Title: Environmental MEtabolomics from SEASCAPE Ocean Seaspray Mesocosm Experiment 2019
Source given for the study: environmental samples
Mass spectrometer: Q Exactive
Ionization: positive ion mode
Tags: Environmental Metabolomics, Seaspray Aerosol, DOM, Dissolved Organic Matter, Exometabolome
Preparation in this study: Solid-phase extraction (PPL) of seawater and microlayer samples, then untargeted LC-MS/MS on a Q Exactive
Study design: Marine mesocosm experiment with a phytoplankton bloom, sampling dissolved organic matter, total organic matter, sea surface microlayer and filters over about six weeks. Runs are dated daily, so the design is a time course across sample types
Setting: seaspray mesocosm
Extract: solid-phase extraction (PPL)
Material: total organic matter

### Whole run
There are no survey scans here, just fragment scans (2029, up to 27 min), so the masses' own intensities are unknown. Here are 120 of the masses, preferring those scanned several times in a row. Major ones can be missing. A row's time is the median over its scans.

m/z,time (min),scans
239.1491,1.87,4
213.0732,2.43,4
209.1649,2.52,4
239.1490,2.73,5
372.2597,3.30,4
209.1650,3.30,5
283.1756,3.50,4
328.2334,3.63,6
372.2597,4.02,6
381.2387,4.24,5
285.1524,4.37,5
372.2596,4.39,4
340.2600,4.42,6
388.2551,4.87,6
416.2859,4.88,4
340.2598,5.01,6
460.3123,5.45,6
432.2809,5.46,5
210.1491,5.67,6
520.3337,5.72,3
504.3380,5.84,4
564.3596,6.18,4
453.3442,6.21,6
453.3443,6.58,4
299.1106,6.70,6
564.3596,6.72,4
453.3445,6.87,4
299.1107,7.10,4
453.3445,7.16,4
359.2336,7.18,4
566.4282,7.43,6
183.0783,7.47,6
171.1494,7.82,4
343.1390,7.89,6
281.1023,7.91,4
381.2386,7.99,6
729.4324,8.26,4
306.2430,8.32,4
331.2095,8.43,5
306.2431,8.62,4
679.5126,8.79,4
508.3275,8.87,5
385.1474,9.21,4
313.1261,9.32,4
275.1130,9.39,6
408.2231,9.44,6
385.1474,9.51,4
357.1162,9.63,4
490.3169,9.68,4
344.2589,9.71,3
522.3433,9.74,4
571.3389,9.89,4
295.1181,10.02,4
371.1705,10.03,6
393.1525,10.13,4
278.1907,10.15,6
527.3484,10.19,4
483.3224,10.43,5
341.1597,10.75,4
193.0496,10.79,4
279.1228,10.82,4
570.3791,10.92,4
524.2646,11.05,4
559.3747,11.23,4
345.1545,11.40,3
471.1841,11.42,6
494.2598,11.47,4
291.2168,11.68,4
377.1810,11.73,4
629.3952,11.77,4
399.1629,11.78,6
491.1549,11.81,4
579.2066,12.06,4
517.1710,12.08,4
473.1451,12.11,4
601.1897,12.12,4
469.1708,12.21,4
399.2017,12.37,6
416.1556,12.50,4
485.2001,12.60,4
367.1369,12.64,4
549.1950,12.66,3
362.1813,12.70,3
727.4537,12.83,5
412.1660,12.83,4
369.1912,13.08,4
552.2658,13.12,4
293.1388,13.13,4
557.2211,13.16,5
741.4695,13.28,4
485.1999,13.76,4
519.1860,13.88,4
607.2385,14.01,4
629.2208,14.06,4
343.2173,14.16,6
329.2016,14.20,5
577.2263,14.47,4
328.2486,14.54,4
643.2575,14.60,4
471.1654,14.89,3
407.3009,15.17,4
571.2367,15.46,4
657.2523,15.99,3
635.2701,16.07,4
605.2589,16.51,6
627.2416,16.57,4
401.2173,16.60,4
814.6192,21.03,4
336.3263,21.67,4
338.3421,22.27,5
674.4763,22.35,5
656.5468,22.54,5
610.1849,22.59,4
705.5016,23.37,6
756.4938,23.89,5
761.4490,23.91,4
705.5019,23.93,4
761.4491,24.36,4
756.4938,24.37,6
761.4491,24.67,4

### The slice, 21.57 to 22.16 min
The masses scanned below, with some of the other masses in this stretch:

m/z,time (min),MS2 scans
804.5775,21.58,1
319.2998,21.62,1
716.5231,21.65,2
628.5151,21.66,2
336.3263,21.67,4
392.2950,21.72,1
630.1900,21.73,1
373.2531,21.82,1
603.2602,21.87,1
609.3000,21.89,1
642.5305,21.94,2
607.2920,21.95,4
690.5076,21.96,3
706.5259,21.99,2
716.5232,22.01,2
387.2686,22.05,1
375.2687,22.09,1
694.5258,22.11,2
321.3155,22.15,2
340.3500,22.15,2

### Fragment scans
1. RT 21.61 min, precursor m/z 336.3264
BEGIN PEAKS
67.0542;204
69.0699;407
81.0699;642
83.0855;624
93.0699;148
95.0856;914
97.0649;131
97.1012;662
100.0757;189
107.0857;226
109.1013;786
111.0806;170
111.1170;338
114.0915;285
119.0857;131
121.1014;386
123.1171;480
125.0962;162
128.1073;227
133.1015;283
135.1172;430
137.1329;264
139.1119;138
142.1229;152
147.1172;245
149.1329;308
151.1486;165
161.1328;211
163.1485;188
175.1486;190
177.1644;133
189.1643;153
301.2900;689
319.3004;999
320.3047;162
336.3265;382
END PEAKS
C22H42NO+; most likely C22H41NO as [M+H]+. No structure assigned.
Annotated peaks:
  336.3265 C22H42NO+ (precursor)
  319.3004 C22H39O+
  301.2900 C22H37+
  177.1644 C13H21+
  175.1486 C13H19+
  163.1485 C12H19+
  161.1328 C12H17+
  151.1486 C11H19+
  149.1329 C11H17+
  147.1172 C11H15+
  142.1229 C8H16NO+
  139.1119 C9H15O+
  137.1329 C10H17+
  135.1172 C10H15+
  133.1015 C10H13+
  128.1073 C7H14NO+
  125.0962 C8H13O+
  123.1171 C9H15+
  121.1014 C9H13+
  119.0857 C9H11+
  114.0915 C6H12NO+
  111.1170 C8H15+
  111.0806 C7H11O+
  109.1013 C8H13+
  107.0857 C8H11+
  100.0757 C5H10NO+
  97.1012 C7H13+
  97.0649 C6H9O+
  95.0856 C7H11+
  93.0699 C7H9+
  83.0855 C6H11+
  81.0699 C6H9+
  69.0699 C5H9+
  67.0542 C5H7+

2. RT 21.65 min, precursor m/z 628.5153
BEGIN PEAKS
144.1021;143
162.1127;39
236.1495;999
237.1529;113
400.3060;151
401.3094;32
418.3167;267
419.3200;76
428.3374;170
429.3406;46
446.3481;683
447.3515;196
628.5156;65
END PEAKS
[M+H]+ of DGTS 26:0, C36H69NO7 (rule-based lipid annotation). Sum composition; the individual chains are not resolved.
Annotated peaks:
  628.5156 C36H70NO7+ (precursor)
  446.3481 C24H48NO6+
  428.3374 C24H46NO5+
  418.3167 C22H44NO6+
  400.3060 C22H42NO5+
  236.1495 C10H22NO5+
  144.1021 C7H14NO2+

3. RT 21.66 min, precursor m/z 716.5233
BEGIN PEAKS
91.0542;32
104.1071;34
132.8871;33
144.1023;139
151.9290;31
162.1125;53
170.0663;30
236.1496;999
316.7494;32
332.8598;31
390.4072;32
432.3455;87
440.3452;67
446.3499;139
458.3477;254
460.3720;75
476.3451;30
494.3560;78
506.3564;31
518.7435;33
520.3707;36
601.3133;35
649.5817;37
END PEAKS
C39H75NO8P+; most likely C39H74NO8P as [M+H]+. No structure assigned. Likely class: Glycerophospholipids. A better scan would help confirm this.
Annotated peaks:
  236.1496 C10H22NO5+
  162.1125 C7H16NO3+
  144.1023 C7H14NO2+

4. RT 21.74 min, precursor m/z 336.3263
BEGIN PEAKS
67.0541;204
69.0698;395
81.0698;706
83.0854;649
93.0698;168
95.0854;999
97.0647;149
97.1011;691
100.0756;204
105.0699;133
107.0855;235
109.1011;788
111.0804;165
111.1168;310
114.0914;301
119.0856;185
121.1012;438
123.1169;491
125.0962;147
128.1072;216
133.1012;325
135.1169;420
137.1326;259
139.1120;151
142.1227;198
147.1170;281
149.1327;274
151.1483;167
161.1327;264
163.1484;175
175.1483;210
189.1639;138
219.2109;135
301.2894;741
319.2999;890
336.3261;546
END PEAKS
C22H42NO+; most likely C22H41NO as [M+H]+. No structure assigned.
Annotated peaks:
  336.3261 C22H42NO+ (precursor)
  319.2999 C22H39O+
  301.2894 C22H37+
  219.2109 C16H27+
  175.1483 C13H19+
  163.1484 C12H19+
  161.1327 C12H17+
  151.1483 C11H19+
  149.1327 C11H17+
  147.1170 C11H15+
  142.1227 C8H16NO+
  139.1120 C9H15O+
  137.1326 C10H17+
  135.1169 C10H15+
  133.1012 C10H13+
  128.1072 C7H14NO+
  125.0962 C8H13O+
  123.1169 C9H15+
  121.1012 C9H13+
  119.0856 C9H11+
  114.0914 C6H12NO+
  111.1168 C8H15+
  111.0804 C7H11O+
  109.1011 C8H13+
  107.0855 C8H11+
  105.0699 C8H9+
  100.0756 C5H10NO+
  97.1011 C7H13+
  97.0647 C6H9O+
  95.0854 C7H11+
  93.0698 C7H9+
  83.0854 C6H11+
  81.0698 C6H9+
  69.0698 C5H9+
  67.0541 C5H7+

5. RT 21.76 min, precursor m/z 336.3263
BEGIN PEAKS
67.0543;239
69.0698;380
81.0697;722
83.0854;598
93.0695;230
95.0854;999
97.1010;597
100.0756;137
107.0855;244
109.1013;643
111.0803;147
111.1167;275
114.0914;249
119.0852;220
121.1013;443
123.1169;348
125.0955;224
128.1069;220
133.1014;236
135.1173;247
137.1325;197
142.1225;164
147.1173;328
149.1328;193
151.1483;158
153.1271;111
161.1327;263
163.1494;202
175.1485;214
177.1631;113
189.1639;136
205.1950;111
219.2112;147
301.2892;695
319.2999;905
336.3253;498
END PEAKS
Tentatively the lipid FA 22:2 amide (C22H41NO, [M+H]+).
Annotated peaks:
  336.3253 C22H42NO+ (precursor)
  319.2999 C22H39O+
  301.2892 C22H37+
  219.2112 C16H27+
  205.1950 C15H25+
  177.1631 C13H21+
  175.1485 C13H19+
  161.1327 C12H17+
  153.1271 C10H17O+
  151.1483 C11H19+
  149.1328 C11H17+
  147.1173 C11H15+
  142.1225 C8H16NO+
  137.1325 C10H17+
  135.1173 C10H15+
  133.1014 C10H13+
  128.1069 C7H14NO+
  125.0955 C8H13O+
  123.1169 C9H15+
  121.1013 C9H13+
  119.0852 C9H11+
  114.0914 C6H12NO+
  111.1167 C8H15+
  111.0803 C7H11O+
  109.1013 C8H13+
  107.0855 C8H11+
  100.0756 C5H10NO+
  97.1010 C7H13+
  95.0854 C7H11+
  93.0695 C7H9+
  83.0854 C6H11+
  81.0697 C6H9+
  69.0698 C5H9+
  67.0543 C5H7+

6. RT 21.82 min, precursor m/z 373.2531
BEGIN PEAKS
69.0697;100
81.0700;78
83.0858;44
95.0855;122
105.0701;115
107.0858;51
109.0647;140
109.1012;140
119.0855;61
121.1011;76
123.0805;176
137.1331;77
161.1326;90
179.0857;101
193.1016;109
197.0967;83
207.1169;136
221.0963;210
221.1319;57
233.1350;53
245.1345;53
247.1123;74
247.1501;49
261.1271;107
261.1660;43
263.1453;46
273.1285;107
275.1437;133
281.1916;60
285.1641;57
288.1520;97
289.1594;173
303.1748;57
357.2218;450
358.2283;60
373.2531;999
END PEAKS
Formula candidates: C27H33O+, score 0.86. Assuming C27H33O+: assigned ions: 357.2218 C26H29O+, 303.1748 C22H23O+, 289.1594 C21H21O+, 285.1641 C22H21+, 275.1437 C20H19O+, 273.1285 C20H17O+, 261.1271 C19H17O+, 247.1123 C18H15O+, 221.1319 C17H17+, 221.0963 C16H13O+, 207.1169 C16H15+, 197.0967 C14H13O+, 193.1016 C15H13+, 179.0857 C14H11+, 161.1326 C12H17+, 137.1331 C10H17+, 123.0805 C8H11O+, 121.1011 C9H13+, 119.0855 C9H11+, 109.1012 C8H13+, 109.0647 C7H9O+, 107.0858 C8H11+, 105.0701 C8H9+, 95.0855 C7H11+, 83.0858 C6H11+, 81.0700 C6H9+, 69.0697 C5H9+.

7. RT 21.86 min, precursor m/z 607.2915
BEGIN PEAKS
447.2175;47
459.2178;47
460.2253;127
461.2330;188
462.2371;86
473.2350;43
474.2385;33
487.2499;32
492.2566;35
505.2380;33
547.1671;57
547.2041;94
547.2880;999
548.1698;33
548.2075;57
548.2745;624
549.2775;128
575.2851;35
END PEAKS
C36H39N4O5+; most likely C36H38N4O5 as [M+H]+. No structure assigned.

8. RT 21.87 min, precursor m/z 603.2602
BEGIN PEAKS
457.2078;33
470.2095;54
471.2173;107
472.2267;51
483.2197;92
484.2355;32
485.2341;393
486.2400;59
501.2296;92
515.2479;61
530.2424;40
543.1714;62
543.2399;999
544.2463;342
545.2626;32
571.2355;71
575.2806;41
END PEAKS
Best ion formula, uncertain: C36H35N4O5+.
Annotated peaks:
  571.2355 C35H31N4O4+
  544.2463 C34H32N4O3+•
  543.2399 C34H31N4O3+
  501.2296 C32H29N4O2+
  472.2267 C33H30NO2+

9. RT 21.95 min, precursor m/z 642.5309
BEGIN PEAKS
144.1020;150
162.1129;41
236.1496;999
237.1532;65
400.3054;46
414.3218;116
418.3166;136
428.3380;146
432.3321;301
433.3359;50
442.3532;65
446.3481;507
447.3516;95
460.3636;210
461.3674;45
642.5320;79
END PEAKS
[M+H]+ of DGTS 27:0, C37H71NO7 (rule-based lipid annotation). Sum composition; the individual chains are not resolved.
Annotated peaks:
  642.5320 C37H72NO7+ (precursor)
  460.3636 C25H50NO6+
  446.3481 C24H48NO6+
  442.3532 C25H48NO5+
  432.3321 C23H46NO6+
  428.3380 C24H46NO5+
  418.3166 C22H44NO6+
  414.3218 C23H44NO5+
  400.3054 C22H42NO5+
  236.1496 C10H22NO5+
  162.1129 C7H16NO3+
  144.1020 C7H14NO2+

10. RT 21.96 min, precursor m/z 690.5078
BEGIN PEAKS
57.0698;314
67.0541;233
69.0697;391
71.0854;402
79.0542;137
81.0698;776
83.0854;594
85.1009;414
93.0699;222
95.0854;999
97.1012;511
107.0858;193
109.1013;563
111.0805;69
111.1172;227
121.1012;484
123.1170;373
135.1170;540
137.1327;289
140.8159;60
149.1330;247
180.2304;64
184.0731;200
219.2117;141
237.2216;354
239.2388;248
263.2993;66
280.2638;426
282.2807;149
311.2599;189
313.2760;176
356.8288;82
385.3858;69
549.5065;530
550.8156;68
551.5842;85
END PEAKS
[M+H]+ of PE 32:1, C37H72NO8P.
Annotated peaks:
  313.2760 C22H35N+•
  280.2638 C18H34NO+
  237.2216 C16H29O+
  219.2117 C16H27+
  184.0731 C5H15NO4P+
  149.1330 C11H17+
  137.1327 C10H17+
  135.1170 C10H15+
  123.1170 C9H15+
  121.1012 C9H13+
  111.1172 C8H15+
  111.0805 C7H11O+
  109.1013 C8H13+
  107.0858 C8H11+
  97.1012 C7H13+
  95.0854 C7H11+
  93.0699 C7H9+
  85.1009 C6H13+
  83.0854 C6H11+
  81.0698 C6H9+
  79.0542 C6H7+
  71.0854 C5H11+
  69.0697 C5H9+
  67.0541 C5H7+
  57.0698 C4H9+

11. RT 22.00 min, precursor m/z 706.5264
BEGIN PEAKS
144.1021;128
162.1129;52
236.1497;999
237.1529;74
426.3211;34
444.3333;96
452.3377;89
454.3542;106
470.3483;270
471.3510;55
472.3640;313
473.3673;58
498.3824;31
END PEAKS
Small ions: 162.1129 C7H16NO3+, 144.1021 C7H14NO2+.

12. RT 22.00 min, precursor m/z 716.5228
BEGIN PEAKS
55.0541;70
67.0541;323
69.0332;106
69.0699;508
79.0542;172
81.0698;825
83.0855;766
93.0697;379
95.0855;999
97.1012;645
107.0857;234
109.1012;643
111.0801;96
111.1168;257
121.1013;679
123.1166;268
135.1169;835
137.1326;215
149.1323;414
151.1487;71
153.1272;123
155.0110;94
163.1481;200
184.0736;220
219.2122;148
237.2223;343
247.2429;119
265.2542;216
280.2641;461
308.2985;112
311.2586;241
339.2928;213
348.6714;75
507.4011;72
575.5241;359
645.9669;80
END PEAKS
C39H75NO8P+; most likely C39H74NO8P as [M+H]+. No structure assigned. Likely class: Glycerophospholipids.
Annotated peaks:
  339.2928 C24H37N+•
  311.2586 C19H35O3+
  280.2641 C18H34NO+
  247.2429 C18H31+
  237.2223 C16H29O+
  184.0736 C5H15NO4P+
  163.1481 C12H19+
  155.0110 C3H8O5P+
  153.1272 C10H17O+
  151.1487 C11H19+
  149.1323 C11H17+
  137.1326 C10H17+
  135.1169 C10H15+
  123.1166 C9H15+
  121.1013 C9H13+
  111.1168 C8H15+
  111.0801 C7H11O+
  109.1012 C8H13+
  107.0857 C8H11+
  97.1012 C7H13+
  95.0855 C7H11+
  93.0697 C7H9+
  83.0855 C6H11+
  81.0698 C6H9+
  79.0542 C6H7+
  69.0699 C5H9+
  69.0332 C4H5O+
  67.0541 C5H7+
  55.0541 C4H7+

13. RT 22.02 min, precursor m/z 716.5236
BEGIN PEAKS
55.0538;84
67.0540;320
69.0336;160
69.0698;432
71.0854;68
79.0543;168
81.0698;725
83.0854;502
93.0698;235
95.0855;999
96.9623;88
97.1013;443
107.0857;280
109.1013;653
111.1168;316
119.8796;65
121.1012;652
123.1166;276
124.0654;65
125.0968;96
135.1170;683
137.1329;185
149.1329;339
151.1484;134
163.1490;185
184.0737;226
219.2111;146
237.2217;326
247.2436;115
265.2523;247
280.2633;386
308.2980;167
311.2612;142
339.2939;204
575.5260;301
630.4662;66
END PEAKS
C39H75NO8P+; most likely C39H74NO8P as [M+H]+. No structure assigned. Likely class: Glycerophospholipids.
Annotated peaks:
  630.4662 C38H65NO4P+
  311.2612 C22H33N+•
  280.2633 C18H34NO+
  265.2523 C18H33O+
  237.2217 C16H29O+
  219.2111 C16H27+
  184.0737 C5H15NO4P+
  163.1490 C12H19+
  151.1484 C11H19+
  149.1329 C11H17+
  137.1329 C10H17+
  135.1170 C10H15+
  125.0968 C8H13O+
  123.1166 C9H15+
  121.1012 C9H13+
  111.1168 C8H15+
  109.1013 C8H13+
  107.0857 C8H11+
  97.1013 C7H13+
  95.0855 C7H11+
  93.0698 C7H9+
  83.0854 C6H11+
  81.0698 C6H9+
  79.0543 C6H7+
  71.0854 C5H11+
  69.0698 C5H9+
  69.0336 C4H5O+
  67.0540 C5H7+
  55.0538 C4H7+

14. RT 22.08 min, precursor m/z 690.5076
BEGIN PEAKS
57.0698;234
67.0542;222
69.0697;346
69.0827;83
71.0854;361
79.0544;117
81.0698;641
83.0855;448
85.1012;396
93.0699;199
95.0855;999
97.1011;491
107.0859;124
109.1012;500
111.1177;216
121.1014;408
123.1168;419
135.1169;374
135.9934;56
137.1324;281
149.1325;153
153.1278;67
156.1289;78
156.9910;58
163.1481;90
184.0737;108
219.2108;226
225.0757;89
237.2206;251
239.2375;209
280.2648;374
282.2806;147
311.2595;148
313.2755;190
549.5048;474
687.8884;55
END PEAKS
[M+H]+ of PE 32:1, C37H72NO8P.
Annotated peaks:
  239.2375 C16H31O+
  237.2206 C16H29O+
  225.0757 C11H13O5+
  219.2108 C16H27+
  184.0737 C5H15NO4P+
  163.1481 C12H19+
  153.1278 C10H17O+
  149.1325 C11H17+
  137.1324 C10H17+
  135.1169 C10H15+
  123.1168 C9H15+
  121.1014 C9H13+
  111.1177 C8H15+
  109.1012 C8H13+
  107.0859 C8H11+
  97.1011 C7H13+
  95.0855 C7H11+
  93.0699 C7H9+
  85.1012 C6H13+
  83.0855 C6H11+
  81.0698 C6H9+
  79.0544 C6H7+
  71.0854 C5H11+
  69.0697 C5H9+
  67.0542 C5H7+
  57.0698 C4H9+

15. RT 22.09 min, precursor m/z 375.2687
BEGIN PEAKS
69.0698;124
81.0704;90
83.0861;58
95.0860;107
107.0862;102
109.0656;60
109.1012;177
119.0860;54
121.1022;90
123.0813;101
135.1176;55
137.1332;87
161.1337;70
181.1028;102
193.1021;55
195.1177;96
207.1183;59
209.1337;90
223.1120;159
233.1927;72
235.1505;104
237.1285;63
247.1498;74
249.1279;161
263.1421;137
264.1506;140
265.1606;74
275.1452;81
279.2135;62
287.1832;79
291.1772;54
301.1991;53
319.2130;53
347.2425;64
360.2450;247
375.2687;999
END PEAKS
Best ion formula, uncertain: C27H35O+.
Annotated peaks:
  375.2687 C27H35O+ (precursor)
  360.2450 C26H32O+•
  264.1506 C19H20O+•
  249.1279 C18H17O+
  237.1285 C17H17O+
  223.1120 C16H15O+
  195.1177 C15H15+
  193.1021 C15H13+
  137.1332 C10H17+
  135.1176 C10H15+
  123.0813 C8H11O+
  121.1022 C9H13+
  119.0860 C9H11+
  109.1012 C8H13+
  109.0656 C7H9O+
  107.0862 C8H11+
  95.0860 C7H11+
  83.0861 C6H11+
  81.0704 C6H9+
  69.0698 C5H9+

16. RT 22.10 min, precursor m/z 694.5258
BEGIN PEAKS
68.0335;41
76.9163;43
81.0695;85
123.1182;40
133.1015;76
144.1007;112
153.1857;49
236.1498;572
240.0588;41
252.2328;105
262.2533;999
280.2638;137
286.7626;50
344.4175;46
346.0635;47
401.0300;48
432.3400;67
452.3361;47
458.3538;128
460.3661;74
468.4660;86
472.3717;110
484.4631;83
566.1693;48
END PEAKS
Tentatively the lipid HexCer 34:4;O2 (C40H71NO8, [M+H]+).
Annotated peaks:
  280.2638 C18H34NO+
  262.2533 C18H32N+
  252.2328 C16H30NO+
  236.1498 C10H22NO5+
  133.1015 C10H13+
  81.0695 C6H9+

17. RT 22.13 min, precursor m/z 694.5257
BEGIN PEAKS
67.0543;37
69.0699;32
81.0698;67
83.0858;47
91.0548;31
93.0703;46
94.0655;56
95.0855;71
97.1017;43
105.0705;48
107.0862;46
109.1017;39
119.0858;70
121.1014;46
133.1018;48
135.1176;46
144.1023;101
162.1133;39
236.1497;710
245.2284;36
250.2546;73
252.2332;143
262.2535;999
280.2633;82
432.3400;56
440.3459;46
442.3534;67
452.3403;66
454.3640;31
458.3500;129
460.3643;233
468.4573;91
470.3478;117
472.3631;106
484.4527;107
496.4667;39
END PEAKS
Tentatively the lipid HexCer 34:4;O2 (C40H71NO8, [M+H]+).
Annotated peaks:
  484.4527 C33H58NO+
  472.3631 C26H50NO6+
  470.3478 C26H48NO6+
  468.4573 C33H58N+
  460.3643 C25H50NO6+
  442.3534 C25H48NO5+
  280.2633 C18H34NO+
  262.2535 C18H32N+
  252.2332 C16H30NO+
  236.1497 C10H22NO5+
  144.1023 C7H14NO2+
  135.1176 C10H15+
  133.1018 C10H13+
  121.1014 C9H13+
  119.0858 C9H11+
  107.0862 C8H11+
  105.0705 C8H9+
  97.1017 C7H13+
  95.0855 C7H11+
  94.0655 C6H8N+
  93.0703 C7H9+
  83.0858 C6H11+
  81.0698 C6H9+

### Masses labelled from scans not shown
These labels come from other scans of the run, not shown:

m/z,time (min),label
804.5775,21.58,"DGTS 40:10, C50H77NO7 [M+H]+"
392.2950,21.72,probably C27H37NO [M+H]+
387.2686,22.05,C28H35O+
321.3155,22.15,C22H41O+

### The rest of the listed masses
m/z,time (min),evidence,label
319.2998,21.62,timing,"probably [M+H-NH3]+ of the molecule that gives 336.3263 (tentatively FA 22:2 amide), usually a lab contaminant"
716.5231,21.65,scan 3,probably C39H74NO8P [M+H]+
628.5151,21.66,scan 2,"DGTS 26:0, C36H69NO7 [M+H]+"
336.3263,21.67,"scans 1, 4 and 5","tentatively FA 22:2 amide, C22H41NO [M+H]+, usually a lab contaminant"
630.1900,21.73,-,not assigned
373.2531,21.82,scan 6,not assigned
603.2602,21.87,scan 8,tentatively C36H35N4O5+
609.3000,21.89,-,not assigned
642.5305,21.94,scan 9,"DGTS 27:0, C37H71NO7 [M+H]+"
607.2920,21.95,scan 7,probably C36H38N4O5 [M+H]+
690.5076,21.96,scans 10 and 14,"PE 32:1, C37H72NO8P [M+H]+"
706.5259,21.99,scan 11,not assigned
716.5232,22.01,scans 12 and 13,probably C39H74NO8P [M+H]+
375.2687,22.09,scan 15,tentatively C27H35O+
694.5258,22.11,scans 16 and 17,"tentatively HexCer 34:4;O2, C40H71NO8 [M+H]+"
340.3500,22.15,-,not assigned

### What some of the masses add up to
- At 21.67 min, 2 masses probably come from one molecule, tentatively FA 22:2 amide (C22H41NO), usually a lab contaminant: 336.3263 [M+H]+ and 319.2998 [M+H-NH3]+.